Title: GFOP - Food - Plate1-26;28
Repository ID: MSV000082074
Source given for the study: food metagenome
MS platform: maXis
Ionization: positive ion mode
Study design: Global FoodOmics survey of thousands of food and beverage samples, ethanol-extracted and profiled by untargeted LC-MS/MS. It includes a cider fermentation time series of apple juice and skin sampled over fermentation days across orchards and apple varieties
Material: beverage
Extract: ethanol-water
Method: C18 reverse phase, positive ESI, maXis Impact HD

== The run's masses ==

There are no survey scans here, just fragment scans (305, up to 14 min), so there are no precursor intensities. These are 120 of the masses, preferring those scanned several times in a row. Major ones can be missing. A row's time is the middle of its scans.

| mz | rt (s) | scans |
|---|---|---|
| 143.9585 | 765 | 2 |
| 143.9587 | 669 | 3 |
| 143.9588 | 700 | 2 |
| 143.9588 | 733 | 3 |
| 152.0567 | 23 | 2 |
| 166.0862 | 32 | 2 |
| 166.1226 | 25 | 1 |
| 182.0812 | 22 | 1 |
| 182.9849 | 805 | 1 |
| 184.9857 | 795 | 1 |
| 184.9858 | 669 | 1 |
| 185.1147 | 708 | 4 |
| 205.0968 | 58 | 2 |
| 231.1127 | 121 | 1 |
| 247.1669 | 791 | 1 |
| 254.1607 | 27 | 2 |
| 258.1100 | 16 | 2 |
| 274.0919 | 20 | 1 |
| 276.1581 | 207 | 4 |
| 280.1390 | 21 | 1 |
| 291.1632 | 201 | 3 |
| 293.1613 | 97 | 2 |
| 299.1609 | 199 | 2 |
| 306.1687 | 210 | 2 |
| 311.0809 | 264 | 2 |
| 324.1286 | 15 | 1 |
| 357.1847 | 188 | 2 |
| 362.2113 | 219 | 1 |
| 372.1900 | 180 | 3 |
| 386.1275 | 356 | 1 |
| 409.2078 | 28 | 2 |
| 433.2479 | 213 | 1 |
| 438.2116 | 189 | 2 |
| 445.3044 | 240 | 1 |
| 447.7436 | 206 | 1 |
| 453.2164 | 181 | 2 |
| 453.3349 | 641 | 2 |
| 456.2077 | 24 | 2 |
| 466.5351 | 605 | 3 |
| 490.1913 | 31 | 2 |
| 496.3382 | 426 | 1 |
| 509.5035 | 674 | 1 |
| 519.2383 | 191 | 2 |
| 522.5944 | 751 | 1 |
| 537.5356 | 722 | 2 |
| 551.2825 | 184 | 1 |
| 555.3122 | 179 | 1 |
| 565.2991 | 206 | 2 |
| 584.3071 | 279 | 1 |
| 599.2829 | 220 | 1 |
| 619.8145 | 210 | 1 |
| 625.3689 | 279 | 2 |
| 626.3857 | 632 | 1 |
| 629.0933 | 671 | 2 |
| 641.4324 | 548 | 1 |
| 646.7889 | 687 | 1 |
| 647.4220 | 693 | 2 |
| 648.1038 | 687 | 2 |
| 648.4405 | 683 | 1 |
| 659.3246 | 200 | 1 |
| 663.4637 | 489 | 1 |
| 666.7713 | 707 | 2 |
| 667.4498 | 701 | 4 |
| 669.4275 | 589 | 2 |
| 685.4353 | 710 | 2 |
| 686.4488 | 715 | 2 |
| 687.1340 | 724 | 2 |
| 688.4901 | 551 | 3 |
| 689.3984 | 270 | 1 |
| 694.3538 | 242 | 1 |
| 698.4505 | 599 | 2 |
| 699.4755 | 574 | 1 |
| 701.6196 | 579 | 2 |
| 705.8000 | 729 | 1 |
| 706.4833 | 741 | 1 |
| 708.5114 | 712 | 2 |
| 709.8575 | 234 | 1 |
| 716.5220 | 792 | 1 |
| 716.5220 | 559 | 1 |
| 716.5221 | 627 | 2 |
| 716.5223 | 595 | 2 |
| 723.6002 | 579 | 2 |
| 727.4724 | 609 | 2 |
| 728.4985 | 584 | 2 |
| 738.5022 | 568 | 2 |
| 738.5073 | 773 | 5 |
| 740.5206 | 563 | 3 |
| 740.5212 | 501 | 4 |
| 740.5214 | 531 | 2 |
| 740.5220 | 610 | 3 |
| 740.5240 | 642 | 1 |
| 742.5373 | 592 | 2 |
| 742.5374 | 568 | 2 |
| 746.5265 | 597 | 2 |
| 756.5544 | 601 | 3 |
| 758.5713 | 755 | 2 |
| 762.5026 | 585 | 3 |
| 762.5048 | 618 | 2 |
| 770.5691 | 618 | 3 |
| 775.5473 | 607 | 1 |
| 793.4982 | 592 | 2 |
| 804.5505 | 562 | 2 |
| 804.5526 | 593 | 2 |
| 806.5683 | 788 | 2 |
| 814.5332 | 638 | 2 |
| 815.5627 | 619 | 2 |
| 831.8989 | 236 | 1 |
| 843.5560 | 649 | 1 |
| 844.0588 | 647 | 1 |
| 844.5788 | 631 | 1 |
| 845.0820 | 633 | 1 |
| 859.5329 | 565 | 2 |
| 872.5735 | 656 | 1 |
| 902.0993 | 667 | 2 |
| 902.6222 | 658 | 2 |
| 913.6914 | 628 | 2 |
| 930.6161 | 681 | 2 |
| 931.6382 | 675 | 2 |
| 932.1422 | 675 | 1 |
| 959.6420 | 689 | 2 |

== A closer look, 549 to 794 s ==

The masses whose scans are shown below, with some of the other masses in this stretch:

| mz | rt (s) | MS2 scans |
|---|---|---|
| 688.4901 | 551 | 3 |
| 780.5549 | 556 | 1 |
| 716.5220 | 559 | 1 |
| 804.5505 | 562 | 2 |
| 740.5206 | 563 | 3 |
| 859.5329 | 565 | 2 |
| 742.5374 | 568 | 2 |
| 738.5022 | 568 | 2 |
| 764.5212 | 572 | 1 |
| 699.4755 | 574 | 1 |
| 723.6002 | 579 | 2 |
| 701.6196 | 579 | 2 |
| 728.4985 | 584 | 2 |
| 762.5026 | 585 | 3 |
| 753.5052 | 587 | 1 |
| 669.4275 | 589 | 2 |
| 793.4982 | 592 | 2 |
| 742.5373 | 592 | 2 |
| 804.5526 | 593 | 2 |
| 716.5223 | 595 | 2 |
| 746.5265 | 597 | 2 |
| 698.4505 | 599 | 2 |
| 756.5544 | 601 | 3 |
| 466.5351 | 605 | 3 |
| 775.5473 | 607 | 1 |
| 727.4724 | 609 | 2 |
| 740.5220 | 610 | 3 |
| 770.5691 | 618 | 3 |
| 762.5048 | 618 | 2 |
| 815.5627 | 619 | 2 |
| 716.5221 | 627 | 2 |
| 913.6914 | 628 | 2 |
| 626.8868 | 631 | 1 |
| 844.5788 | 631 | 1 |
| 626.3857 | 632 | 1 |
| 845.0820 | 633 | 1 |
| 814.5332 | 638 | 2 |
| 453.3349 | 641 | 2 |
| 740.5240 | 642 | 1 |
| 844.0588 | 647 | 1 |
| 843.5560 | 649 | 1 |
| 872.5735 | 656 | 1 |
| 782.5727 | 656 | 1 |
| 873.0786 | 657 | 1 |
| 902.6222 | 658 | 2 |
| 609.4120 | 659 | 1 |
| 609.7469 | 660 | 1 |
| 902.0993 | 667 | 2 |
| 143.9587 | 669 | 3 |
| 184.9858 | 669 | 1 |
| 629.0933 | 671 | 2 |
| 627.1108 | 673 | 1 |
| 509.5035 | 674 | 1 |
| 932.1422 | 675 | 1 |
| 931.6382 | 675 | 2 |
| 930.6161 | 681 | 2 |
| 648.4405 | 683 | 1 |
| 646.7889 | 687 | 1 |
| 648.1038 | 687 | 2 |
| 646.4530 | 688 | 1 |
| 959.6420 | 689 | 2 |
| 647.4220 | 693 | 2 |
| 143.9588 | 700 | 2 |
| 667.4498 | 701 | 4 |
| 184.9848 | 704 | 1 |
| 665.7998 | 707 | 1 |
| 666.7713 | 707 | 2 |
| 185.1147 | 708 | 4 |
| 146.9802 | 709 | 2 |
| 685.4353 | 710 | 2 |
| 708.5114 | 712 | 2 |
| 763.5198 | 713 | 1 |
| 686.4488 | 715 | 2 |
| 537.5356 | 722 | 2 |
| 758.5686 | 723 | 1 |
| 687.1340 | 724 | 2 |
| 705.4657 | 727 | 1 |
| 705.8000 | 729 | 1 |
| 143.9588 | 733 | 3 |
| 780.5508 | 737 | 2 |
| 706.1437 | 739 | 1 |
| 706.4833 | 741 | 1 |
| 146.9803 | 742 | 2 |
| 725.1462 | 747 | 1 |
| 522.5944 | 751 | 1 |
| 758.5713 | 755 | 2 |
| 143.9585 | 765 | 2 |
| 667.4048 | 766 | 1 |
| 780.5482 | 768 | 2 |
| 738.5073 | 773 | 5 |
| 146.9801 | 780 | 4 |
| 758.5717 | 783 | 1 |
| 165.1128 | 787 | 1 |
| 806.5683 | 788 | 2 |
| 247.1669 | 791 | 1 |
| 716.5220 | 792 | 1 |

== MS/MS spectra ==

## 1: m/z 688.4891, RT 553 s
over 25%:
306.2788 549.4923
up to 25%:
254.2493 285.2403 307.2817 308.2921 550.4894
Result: Tentatively CCCCCC=CCC=CCCCCCCCC(=O)NCCOP(=O)(O)OCC(O)COC(=O)CCCCCCCCCCCCC or a related isomer (C37H70NO8P, [M+H]+). Confidence 0.56. Likely class: Glycerophospholipids.
Annotated peaks: 254.2493 C16H32NO+ | 306.2788 C20H36NO+

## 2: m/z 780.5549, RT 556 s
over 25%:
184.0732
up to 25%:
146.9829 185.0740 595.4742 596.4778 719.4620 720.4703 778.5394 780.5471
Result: C44H79NO8P+; most likely C44H78NO8P as [M+H]+. No structure assigned. Confidence 0.97. Likely class: Glycerophospholipids.
Annotated peaks: 184.0732 C5H15NO4P+ | 595.4742 C39H63O4+ | 780.5471 C44H79NO8P+ (precursor)

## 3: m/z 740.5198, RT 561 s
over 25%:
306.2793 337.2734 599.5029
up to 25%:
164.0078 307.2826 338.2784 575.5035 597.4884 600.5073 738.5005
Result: Fragments are those of a phosphatidylethanolamine. Mass fits PE 36:4, C41H74NO8P, as [M+H]+.
Annotated peaks: 306.2793 C20H36NO+ | 337.2734 C21H37O3+ | 575.5035 C37H67O4+ loss of C4H8NO4P | 599.5029 C39H67O4+ loss of C2H8NO4P

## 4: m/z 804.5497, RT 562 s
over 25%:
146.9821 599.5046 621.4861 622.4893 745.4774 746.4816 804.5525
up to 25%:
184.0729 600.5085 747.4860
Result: Tentatively the lipid PC 36:4 (C44H80NO8P, [M+Na]+). Confidence 0.60.
Annotated peaks: 146.9821 C2H5NaO4P+ | 599.5046 C39H67O4+ | 745.4774 C41H71NaO8P+ loss of C3H9N | 804.5525 C44H80NNaO8P+ (precursor)

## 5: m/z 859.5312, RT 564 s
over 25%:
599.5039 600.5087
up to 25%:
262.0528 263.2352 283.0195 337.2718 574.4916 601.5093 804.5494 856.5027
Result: Tentatively the lipid PI 36:4 (C45H79O13P, [M+H]+). Confidence 0.59.
Annotated peaks: 599.5039 C39H67O4+

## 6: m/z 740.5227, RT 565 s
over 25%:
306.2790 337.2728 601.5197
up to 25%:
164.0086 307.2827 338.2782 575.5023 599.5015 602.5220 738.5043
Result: Likely LNAPE 18:2/N-18:2, CCCCCC=CCC=CCCCCCCCC(=O)NCCOP(=O)(O)OCC(O)COC(=O)CCCCCCCC=CCC=CCCCCC or a close isomer (C41H74NO8P, [M+H]+). Confidence 0.75. Likely class: Glycerophospholipids.
Annotated peaks: 306.2790 C20H36NO+ | 337.2728 C21H37O3+ | 575.5023 C37H67O4+ loss of C4H8NO4P | 599.5015 C39H67O4+ loss of C2H8NO4P | 601.5197 C39H69O4+ loss of C2H6NO4P

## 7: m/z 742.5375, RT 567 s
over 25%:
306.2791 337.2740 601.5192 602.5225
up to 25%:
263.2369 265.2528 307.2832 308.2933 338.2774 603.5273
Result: Lipid: PE 36:3 (C41H76NO8P, [M+H]+).
Annotated peaks: 263.2369 C18H31O+ | 265.2528 C18H33O+ | 306.2791 C20H36NO+ | 337.2740 C21H37O3+ | 601.5192 C39H69O4+ loss of C2H8NO4P

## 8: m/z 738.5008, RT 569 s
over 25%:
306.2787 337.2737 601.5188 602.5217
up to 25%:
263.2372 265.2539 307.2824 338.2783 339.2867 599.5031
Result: C39H74NNaO8P+; most likely C39H74NO8P as [M+Na]+. No structure assigned. Confidence 0.81. Likely class: Glycerophospholipids.
Annotated peaks: 263.2372 C18H31O+ | 265.2539 C18H33O+ | 306.2787 C20H36NO+ | 337.2737 C21H37O3+ | 599.5031 C37H68NaO4+ loss of C2H6NO4P | 601.5188 C37H70NaO4+ loss of C2H4NO4P

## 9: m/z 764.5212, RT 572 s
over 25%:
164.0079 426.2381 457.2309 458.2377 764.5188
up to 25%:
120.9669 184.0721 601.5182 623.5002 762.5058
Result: Appears at about the same time as scan 7, and together they fit one molecule, C41H76NO8P, as [M+H]+ there and [M+Na]+ here. The ion is then C41H76NNaO8P+.
Annotated peaks: 164.0079 C2H8NNaO4P+ | 426.2381 C20H38NNaO5P+ | 457.2309 C21H39NaO7P+ | 623.5002 C39H68NaO4+ loss of C2H8NO4P | 764.5188 C41H76NNaO8P+ (precursor)

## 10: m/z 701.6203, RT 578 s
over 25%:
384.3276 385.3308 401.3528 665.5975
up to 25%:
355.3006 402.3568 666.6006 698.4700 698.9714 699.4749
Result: Ion formula probably C44H81N2O4+. Confidence 0.67. Likely class: Fatty Acyls.
Annotated peaks: 355.3006 C25H39O+ | 384.3276 C26H42NO+ | 401.3528 C26H45N2O+ | 665.5975 C44H77N2O2+ loss of 2 H2O
Candidates for C44H80N2O4 [M+H]+, with the chance of each: CCCCCCC(O)CCCCCCCCCCC(=O)NCc1cccc(CNC(=O)CCCCCCCCCCC(O)CCCCCC)c1 (28%) | CCCCCCC(O)CCCCCCCCCCC(=O)NCc1ccc(CNC(=O)CCCCCCCCCCC(O)CCCCCC)cc1 (17%) | CCCCCCCC(O)CCCCCCCCCC(=O)NCc1cccc(CNC(=O)CCCCCCCCCC(O)CCCCCCC)c1 (3%) | not listed (52%)

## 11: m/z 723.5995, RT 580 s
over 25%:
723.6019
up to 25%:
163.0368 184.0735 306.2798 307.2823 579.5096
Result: Ion formula probably C46H79N2O4+. This scan alone may not settle the call. Confidence 0.64.
Annotated peaks: 306.2798 C20H36NO+ | 579.5096 C35H67N2O4+ loss of C11H12 | 723.6019 C46H79N2O4+ (precursor)

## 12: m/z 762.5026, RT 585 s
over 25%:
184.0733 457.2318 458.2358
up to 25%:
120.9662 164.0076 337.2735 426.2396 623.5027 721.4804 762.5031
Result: C41H74NNaO8P+; most likely C41H74NO8P as [M+Na]+. No structure assigned. Confidence 0.90. Likely class: Glycerophospholipids.
Annotated peaks: 164.0076 C2H8NNaO4P+ | 337.2735 C21H37O3+ | 457.2318 C21H39NaO7P+ | 762.5031 C41H74NNaO8P+ (precursor)

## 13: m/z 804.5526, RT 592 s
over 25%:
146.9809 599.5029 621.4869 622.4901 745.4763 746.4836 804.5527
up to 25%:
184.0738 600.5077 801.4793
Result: Ion formula C44H80NNaO8P+; adduct and structure open. Confidence 0.98. Likely class: Glycerophospholipids.
Annotated peaks: 745.4763 C41H71NaO8P+ loss of C3H9N | 746.4836 C41H72NaO8P+• | 804.5527 C44H80NNaO8P+ (precursor)

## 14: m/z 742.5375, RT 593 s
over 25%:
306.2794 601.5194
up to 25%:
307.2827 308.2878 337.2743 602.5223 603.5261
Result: Level 3: PE 36:3 | C41H76NO8P | [M+H]+.
Annotated peaks: 306.2794 C20H36NO+ | 337.2743 C21H37O3+ | 601.5194 C39H69O4+ loss of C2H8NO4P

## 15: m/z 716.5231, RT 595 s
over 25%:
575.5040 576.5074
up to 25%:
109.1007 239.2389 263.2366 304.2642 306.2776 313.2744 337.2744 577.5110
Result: Fragments are those of a phosphatidylethanolamine. Mass fits PE 34:2, C39H74NO8P, as [M+H]+.
Annotated peaks: 109.1007 C8H13+ | 263.2366 C18H31O+ | 304.2642 C20H34NO+ | 337.2744 C21H37O3+ | 575.5040 C37H67O4+ loss of C2H8NO4P

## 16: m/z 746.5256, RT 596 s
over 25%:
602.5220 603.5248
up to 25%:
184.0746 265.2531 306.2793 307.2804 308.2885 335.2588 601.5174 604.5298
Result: Ion formula probably C36H76NO14+. The call may need more than this one scan.

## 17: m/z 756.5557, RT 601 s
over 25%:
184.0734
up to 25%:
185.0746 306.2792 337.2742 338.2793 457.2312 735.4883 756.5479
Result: Level 3: PC 34:3 | C42H78NO8P | [M+H]+. Sum composition; the individual chains are not resolved.
Annotated peaks: 184.0734 C5H15NO4P+ | 306.2792 C20H36NO+ | 337.2742 C21H37O3+ | 756.5479 C42H79NO8P+ (precursor)

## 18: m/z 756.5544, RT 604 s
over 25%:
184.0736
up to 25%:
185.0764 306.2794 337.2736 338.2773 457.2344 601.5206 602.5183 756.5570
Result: PC 34:3, C42H78NO8P, [M+H]+; phosphatidylcholine by its class-specific fragments.
Annotated peaks: 184.0736 C5H15NO4P+ | 306.2794 C20H36NO+ | 337.2736 C21H37O3+ | 457.2344 C23H38O7P+ | 756.5570 C42H79NO8P+ (precursor)

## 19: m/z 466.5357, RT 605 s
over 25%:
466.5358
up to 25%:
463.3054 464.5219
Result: Ion formula probably C32H68N+. This scan alone may not settle the call.

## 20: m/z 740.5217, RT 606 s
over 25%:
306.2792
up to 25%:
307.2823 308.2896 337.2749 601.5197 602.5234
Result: Likely LNAPE 18:2/N-18:2, CCCCCC=CCC=CCCCCCCCC(=O)NCCOP(=O)(O)OCC(O)COC(=O)CCCCCCCC=CCC=CCCCCC or a close isomer (C41H74NO8P, [M+H]+). Confidence 0.77. Likely class: Glycerophospholipids.
Annotated peaks: 306.2792 C20H36NO+ | 337.2749 C21H37O3+ | 601.5197 C39H69O4+ loss of C2H6NO4P

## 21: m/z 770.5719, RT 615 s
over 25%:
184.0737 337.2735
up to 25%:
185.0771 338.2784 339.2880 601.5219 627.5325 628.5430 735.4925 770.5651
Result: Ion formula C43H81NO8P+; adduct and structure open. Confidence 0.96. Likely class: Glycerophospholipids.
Annotated peaks: 184.0737 C5H15NO4P+ | 337.2735 C21H37O3+ | 627.5325 C41H71O4+ | 628.5430 C37H75NO4P+ loss of C6H6O4 | 770.5651 C43H81NO8P+ (precursor)

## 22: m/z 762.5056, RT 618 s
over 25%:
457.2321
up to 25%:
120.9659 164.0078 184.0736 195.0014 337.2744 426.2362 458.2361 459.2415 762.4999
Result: C41H74NNaO8P+; most likely C41H74NO8P as [M+Na]+. No structure assigned. Confidence 0.92. Likely class: Glycerophospholipids.
Annotated peaks: 164.0078 C2H8NNaO4P+ | 337.2744 C21H37O3+ | 457.2321 C21H39NaO7P+ | 762.4999 C41H74NNaO8P+ (precursor)

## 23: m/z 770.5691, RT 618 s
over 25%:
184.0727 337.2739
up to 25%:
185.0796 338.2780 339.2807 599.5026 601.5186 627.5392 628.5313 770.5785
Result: Ion formula C43H81NO8P+; adduct and structure open. Confidence 0.96. Likely class: Glycerophospholipids.
Annotated peaks: 184.0727 C5H15NO4P+ | 337.2739 C21H37O3+ | 601.5186 C39H69O4+ loss of C4H12NO4P | 628.5313 C40H70NO4+ | 770.5785 C43H81NO8P+ (precursor)

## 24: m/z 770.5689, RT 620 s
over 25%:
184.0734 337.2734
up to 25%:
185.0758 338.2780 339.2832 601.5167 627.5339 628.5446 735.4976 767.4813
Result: Ion formula C43H81NO8P+; adduct and structure open. Confidence 0.96. Likely class: Glycerophospholipids.
Annotated peaks: 184.0734 C5H15NO4P+ | 337.2734 C21H37O3+ | 627.5339 C41H71O4+ | 628.5446 C37H75NO4P+ loss of C6H6O4

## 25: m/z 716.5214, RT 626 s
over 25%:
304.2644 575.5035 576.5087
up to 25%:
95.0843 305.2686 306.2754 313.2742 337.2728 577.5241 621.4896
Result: PE 34:2, C39H74NO8P, [M+H]+; phosphatidylethanolamine by its class-specific fragments. Sum composition; the individual chains are not resolved.
Annotated peaks: 304.2644 C20H34NO+ | 313.2742 C19H37O3+ | 337.2728 C21H37O3+ | 575.5035 C37H67O4+ loss of C2H8NO4P

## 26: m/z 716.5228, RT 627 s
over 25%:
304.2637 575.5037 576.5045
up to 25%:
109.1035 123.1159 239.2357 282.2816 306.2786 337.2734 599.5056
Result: phosphatidylethanolamine; PE 34:2; C39H74NO8P; [M+H]+.
Annotated peaks: 304.2637 C20H34NO+ | 306.2786 C20H36NO+ | 337.2734 C21H37O3+ | 575.5037 C37H67O4+ loss of C2H8NO4P

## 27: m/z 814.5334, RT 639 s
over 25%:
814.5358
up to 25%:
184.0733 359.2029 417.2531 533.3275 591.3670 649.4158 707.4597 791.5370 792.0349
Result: Formula only (level 4): ion C47H77NO8P+; adduct uncertain.
Annotated peaks: 184.0733 C5H15NO4P+ | 417.2531 C24H35NO5+• | 533.3275 C34H45O5+ | 814.5358 C47H77NO8P+ (precursor)

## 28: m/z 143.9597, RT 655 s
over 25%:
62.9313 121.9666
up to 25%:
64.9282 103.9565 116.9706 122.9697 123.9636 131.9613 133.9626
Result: Likely inorganic or metal-containing ion. Confidence 0.80.

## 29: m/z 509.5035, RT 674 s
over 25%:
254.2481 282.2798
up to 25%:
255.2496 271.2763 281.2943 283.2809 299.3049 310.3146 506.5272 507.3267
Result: C32H65N2O2+; most likely C32H64N2O2 as [M+H]+. No structure assigned. Confidence 0.94. Likely class: Fatty Acyls.
Annotated peaks: 254.2481 C16H32NO+ | 281.2943 C18H37N2+ | 282.2798 C18H36NO+ | 299.3049 C18H39N2O+
Candidates for C32H64N2O2 [M+H]+, with the chance of each: N-[2-(tetradecanoylamino)ethyl]hexadecanamide, CCCCCCCCCCCCCCCC(=O)NCCNC(=O)CCCCCCCCCCCCC (50%) | not listed (50%)

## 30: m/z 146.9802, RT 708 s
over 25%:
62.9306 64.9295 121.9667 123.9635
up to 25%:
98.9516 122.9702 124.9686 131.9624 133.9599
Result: Likely inorganic or metal-containing ion. Confidence 0.80.

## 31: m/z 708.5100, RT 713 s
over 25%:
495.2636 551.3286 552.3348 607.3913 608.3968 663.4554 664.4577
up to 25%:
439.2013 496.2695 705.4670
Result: Precursor loses C2H7N to 663.4554. Ranked ion formulas (unconfirmed): C46H66N3O3+, score 0.17.

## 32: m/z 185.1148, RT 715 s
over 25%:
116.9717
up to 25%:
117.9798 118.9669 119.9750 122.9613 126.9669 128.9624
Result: Likely inorganic or metal-containing ion. Confidence 0.80.

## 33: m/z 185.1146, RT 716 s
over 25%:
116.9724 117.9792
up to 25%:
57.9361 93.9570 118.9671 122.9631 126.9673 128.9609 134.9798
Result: Likely inorganic or metal-containing ion. Confidence 0.80.

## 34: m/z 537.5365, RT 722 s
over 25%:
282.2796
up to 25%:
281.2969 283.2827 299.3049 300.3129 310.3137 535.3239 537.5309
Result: Tentatively N-[2-(hexadecanoylamino)ethyl]hexadecanamide, CCCCCCCCCCCCCCCC(=O)NCCNC(=O)CCCCCCCCCCCCCCC or a related isomer (C34H68N2O2, [M+H]+). Confidence 0.68. Likely class: Fatty Acyls.
Annotated peaks: 282.2796 C18H36NO+ | 299.3049 C18H39N2O+ | 537.5309 C34H69N2O2+ (precursor)

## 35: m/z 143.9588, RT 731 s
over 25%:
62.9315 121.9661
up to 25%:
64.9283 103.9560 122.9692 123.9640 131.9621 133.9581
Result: Likely inorganic or metal-containing ion. Confidence 0.80.

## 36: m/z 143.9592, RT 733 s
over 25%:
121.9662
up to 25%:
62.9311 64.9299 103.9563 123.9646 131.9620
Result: Likely inorganic or metal-containing ion. Confidence 0.80.

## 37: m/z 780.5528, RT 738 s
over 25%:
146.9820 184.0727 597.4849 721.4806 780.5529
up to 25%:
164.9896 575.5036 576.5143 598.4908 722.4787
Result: Ion formula probably C42H80NNaO8P+. Confidence 0.62. Likely class: Glycerophospholipids.
Annotated peaks: 146.9820 C2H5NaO4P+ | 721.4806 C39H71NaO8P+ loss of C3H9N | 780.5529 C42H80NNaO8P+ (precursor)

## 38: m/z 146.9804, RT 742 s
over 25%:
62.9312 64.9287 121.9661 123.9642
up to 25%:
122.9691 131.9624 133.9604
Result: Likely inorganic or metal-containing ion. Confidence 0.80.

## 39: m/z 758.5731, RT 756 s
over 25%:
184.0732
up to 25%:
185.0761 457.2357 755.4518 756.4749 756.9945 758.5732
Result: Level 3: PC 34:2 | C42H80NO8P | [M+H]+.
Annotated peaks: 184.0732 C5H15NO4P+ | 758.5732 C42H81NO8P+ (precursor)

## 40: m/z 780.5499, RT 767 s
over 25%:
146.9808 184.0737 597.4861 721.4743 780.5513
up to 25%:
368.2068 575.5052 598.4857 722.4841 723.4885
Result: Ion formula probably C42H80NNaO8P+. Confidence 0.62. Likely class: Glycerophospholipids.
Annotated peaks: 575.5052 C37H67O4+ | 722.4841 C39H72NaO8P+• | 780.5513 C42H80NNaO8P+ (precursor)

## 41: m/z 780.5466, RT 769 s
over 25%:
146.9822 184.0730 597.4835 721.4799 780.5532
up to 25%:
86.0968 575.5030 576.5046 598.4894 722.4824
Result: Ion formula C42H80NNaO8P+; adduct and structure open. Confidence 0.98. Likely class: Glycerophospholipids.
Annotated peaks: 86.0968 C5H12N+ | 146.9822 C2H5NaO4P+ | 721.4799 C39H71NaO8P+ loss of C3H9N | 780.5532 C42H80NNaO8P+ (precursor)

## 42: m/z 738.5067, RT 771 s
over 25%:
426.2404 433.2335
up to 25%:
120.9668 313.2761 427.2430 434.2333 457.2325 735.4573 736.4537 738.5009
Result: C39H74NNaO8P+; most likely C39H74NO8P as [M+Na]+. No structure assigned. Confidence 0.79. Likely class: Glycerophospholipids.
Annotated peaks: 313.2761 C22H35N+• | 457.2325 C21H39NaO7P+ | 738.5009 C39H74NNaO8P+ (precursor)

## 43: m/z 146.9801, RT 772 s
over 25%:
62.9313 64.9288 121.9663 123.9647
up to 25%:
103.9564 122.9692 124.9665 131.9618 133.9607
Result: Likely inorganic or metal-containing ion. Confidence 0.80.

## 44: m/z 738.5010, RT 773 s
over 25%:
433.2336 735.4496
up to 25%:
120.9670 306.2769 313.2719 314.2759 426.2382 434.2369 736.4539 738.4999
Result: Tentatively LNAPE 16:0/N-18:2, CCCCCC=CCC=CCCCCCCCC(=O)NCCOP(=O)(O)OCC(O)COC(=O)CCCCCCCCCCCCCCC or a related isomer (C39H74NO8P, [M+Na]+). Confidence 0.66. Likely class: Glycerophospholipids. This scan alone may not settle the call.
Annotated peaks: 306.2769 C18H37NNaO+ | 426.2382 C20H38NNaO5P+ | 738.4999 C39H74NNaO8P+ (precursor)

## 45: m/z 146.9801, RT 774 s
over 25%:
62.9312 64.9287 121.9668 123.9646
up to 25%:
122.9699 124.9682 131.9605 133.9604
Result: Likely inorganic or metal-containing ion. Confidence 0.80.

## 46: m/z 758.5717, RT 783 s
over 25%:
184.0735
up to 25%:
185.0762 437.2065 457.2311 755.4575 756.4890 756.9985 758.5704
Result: PC 34:2, C42H80NO8P, [M+H]+; phosphatidylcholine by its class-specific fragments. Only the total of carbons and double bonds is known.
Annotated peaks: 184.0735 C5H15NO4P+ | 758.5704 C42H81NO8P+ (precursor)

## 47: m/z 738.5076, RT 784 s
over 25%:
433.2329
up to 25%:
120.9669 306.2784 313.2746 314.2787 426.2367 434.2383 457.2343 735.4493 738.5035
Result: C39H74NNaO8P+; most likely C39H74NO8P as [M+Na]+. No structure assigned. Confidence 0.81. Likely class: Glycerophospholipids.
Annotated peaks: 313.2746 C19H37O3+ | 426.2367 C20H38NNaO5P+ | 433.2329 C19H39NaO7P+ | 738.5035 C39H74NNaO8P+ (precursor)

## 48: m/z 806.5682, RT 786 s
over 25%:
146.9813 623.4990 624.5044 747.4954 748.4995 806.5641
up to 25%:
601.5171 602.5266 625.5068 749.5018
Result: Ion formula probably C44H82NNaO8P+. Confidence 0.74. Likely class: Glycerophospholipids.
Annotated peaks: 146.9813 C2H5NaO4P+ | 747.4954 C41H73NaO8P+ loss of C3H9N | 806.5641 C44H82NNaO8P+ (precursor)

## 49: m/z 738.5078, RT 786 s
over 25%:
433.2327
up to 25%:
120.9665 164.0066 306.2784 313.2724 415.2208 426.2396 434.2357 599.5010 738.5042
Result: C39H74NNaO8P+; most likely C39H74NO8P as [M+Na]+. No structure assigned. Confidence 0.81. Likely class: Glycerophospholipids.
Annotated peaks: 433.2327 C19H39NaO7P+ | 599.5010 C37H68NaO4+ loss of C2H6NO4P | 738.5042 C39H74NNaO8P+ (precursor)

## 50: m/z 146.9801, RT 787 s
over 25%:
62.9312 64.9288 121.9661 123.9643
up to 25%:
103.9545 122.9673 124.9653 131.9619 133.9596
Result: Likely inorganic or metal-containing ion. Confidence 0.80.

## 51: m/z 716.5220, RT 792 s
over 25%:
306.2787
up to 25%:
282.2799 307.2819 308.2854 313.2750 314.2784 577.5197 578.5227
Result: C39H75NO8P+; most likely C39H74NO8P as [M+H]+. No structure assigned. Confidence 0.97. Likely class: Glycerophospholipids.
Annotated peaks: 282.2799 C18H36NO+ | 306.2787 C20H36NO+ | 313.2750 C19H37O3+ | 577.5197 C37H69O4+ loss of C2H6NO4P

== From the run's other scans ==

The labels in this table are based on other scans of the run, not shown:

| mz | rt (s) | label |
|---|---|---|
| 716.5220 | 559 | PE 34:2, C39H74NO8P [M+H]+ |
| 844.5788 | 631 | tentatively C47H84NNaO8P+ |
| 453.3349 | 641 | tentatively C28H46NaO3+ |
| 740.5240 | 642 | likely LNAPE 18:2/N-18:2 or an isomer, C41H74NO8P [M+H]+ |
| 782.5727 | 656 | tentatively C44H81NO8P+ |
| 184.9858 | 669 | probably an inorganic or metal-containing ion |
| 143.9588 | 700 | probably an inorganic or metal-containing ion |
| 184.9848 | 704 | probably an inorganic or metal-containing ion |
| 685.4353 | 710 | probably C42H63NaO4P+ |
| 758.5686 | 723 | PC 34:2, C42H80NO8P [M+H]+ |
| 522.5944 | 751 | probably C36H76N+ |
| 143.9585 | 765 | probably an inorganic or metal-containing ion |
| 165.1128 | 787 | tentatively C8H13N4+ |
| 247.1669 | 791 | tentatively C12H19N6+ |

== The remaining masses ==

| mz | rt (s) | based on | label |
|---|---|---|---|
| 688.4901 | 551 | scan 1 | tentatively CCCCCC=CCC=CCCCCCCCC(=O)NCCOP(=O)(O)OCC(O)COC(=O)CCCCCCCCCCCCC or an isomer, C37H70NO8P [M+H]+ |
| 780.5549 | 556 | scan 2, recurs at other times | probably C44H78NO8P [M+H]+ (perhaps background, or a peak's tail) |
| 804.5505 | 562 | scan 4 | tentatively PC 36:4, C44H80NO8P [M+Na]+ |
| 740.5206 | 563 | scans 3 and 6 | PE 36:4, C41H74NO8P [M+H]+ |
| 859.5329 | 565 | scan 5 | tentatively PI 36:4, C45H79O13P [M+H]+ |
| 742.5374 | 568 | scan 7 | PE 36:3, C41H76NO8P [M+H]+ |
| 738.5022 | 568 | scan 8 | probably C39H74NO8P [M+Na]+ |
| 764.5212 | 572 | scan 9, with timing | probably [M+Na]+ of the molecule that gives 742.5374 (PE 36:3) |
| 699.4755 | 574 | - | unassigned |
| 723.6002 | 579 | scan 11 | tentatively C46H79N2O4+ |
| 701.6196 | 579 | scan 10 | tentatively C44H81N2O4+ |
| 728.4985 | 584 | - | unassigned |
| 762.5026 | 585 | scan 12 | probably C41H74NO8P [M+Na]+ |
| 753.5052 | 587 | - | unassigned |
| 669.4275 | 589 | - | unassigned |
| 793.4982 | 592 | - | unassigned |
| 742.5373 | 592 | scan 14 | PE 36:3, C41H76NO8P [M+H]+ |
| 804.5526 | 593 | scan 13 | C44H80NNaO8P+ |
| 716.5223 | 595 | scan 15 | PE 34:2, C39H74NO8P [M+H]+ |
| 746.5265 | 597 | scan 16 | tentatively C36H76NO14+ |
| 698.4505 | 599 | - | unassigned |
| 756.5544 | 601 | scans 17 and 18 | PC 34:3, C42H78NO8P [M+H]+ |
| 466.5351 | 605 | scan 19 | tentatively C32H68N+ |
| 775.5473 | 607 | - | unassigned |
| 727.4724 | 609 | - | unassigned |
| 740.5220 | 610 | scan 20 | likely LNAPE 18:2/N-18:2 or an isomer, C41H74NO8P [M+H]+ |
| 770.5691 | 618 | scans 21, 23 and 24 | C43H81NO8P+ |
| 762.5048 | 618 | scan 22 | probably C41H74NO8P [M+Na]+ |
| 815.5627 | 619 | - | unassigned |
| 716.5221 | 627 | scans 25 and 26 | PE 34:2, C39H74NO8P [M+H]+ |
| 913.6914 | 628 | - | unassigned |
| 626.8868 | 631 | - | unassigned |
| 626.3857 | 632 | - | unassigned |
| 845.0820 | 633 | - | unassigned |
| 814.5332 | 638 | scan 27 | C47H77NO8P+ |
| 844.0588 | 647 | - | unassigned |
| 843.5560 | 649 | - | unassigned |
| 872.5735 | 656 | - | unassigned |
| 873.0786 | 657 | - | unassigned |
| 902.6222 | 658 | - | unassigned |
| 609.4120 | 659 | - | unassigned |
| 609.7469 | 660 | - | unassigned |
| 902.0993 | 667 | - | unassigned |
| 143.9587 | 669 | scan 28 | probably an inorganic or metal-containing ion |
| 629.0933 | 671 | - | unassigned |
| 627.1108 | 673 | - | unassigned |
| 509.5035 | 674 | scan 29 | probably C32H64N2O2 [M+H]+ |
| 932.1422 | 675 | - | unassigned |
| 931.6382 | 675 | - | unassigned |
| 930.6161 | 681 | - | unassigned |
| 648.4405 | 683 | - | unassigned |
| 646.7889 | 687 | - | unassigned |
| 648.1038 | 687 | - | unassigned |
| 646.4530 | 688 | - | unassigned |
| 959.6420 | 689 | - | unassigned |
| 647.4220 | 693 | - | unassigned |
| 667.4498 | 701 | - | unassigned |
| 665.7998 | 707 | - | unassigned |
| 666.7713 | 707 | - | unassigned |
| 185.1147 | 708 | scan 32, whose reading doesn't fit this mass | unassigned |
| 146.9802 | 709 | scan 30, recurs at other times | probably an inorganic or metal-containing ion (perhaps background, or a peak's tail) |
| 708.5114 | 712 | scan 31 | unassigned |
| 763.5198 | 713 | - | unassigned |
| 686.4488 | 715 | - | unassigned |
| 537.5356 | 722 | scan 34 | tentatively N-[2-(hexadecanoylamino)ethyl]hexadecanamide or an isomer, C34H68N2O2 [M+H]+, usually a lab contaminant |
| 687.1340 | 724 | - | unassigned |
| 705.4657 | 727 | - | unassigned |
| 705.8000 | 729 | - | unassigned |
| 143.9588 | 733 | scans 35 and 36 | probably an inorganic or metal-containing ion |
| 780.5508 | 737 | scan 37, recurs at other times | tentatively C42H80NNaO8P+ (perhaps background, or a peak's tail) |
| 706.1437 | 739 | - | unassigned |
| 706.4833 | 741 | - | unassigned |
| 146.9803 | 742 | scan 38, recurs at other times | probably an inorganic or metal-containing ion (perhaps background, or a peak's tail) |
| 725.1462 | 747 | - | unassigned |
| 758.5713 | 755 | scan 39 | PC 34:2, C42H80NO8P [M+H]+ |
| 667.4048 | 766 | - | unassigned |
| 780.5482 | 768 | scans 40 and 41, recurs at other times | tentatively C42H80NNaO8P+ (perhaps background, or a peak's tail) |
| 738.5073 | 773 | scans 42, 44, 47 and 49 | tentatively LNAPE 16:0/N-18:2 or an isomer, C39H74NO8P [M+Na]+ |
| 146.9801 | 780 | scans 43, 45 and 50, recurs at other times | probably an inorganic or metal-containing ion (perhaps background, or a peak's tail) |
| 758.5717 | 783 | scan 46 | PC 34:2, C42H80NO8P [M+H]+ |
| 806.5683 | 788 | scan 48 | tentatively C44H82NNaO8P+ |
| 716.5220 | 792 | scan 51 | probably C39H74NO8P [M+H]+ |

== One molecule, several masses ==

- At 568 s, 2 masses probably come from one molecule, PE 36:3 (C41H76NO8P): 742.5374 [M+H]+ and 764.5212 [M+Na]+.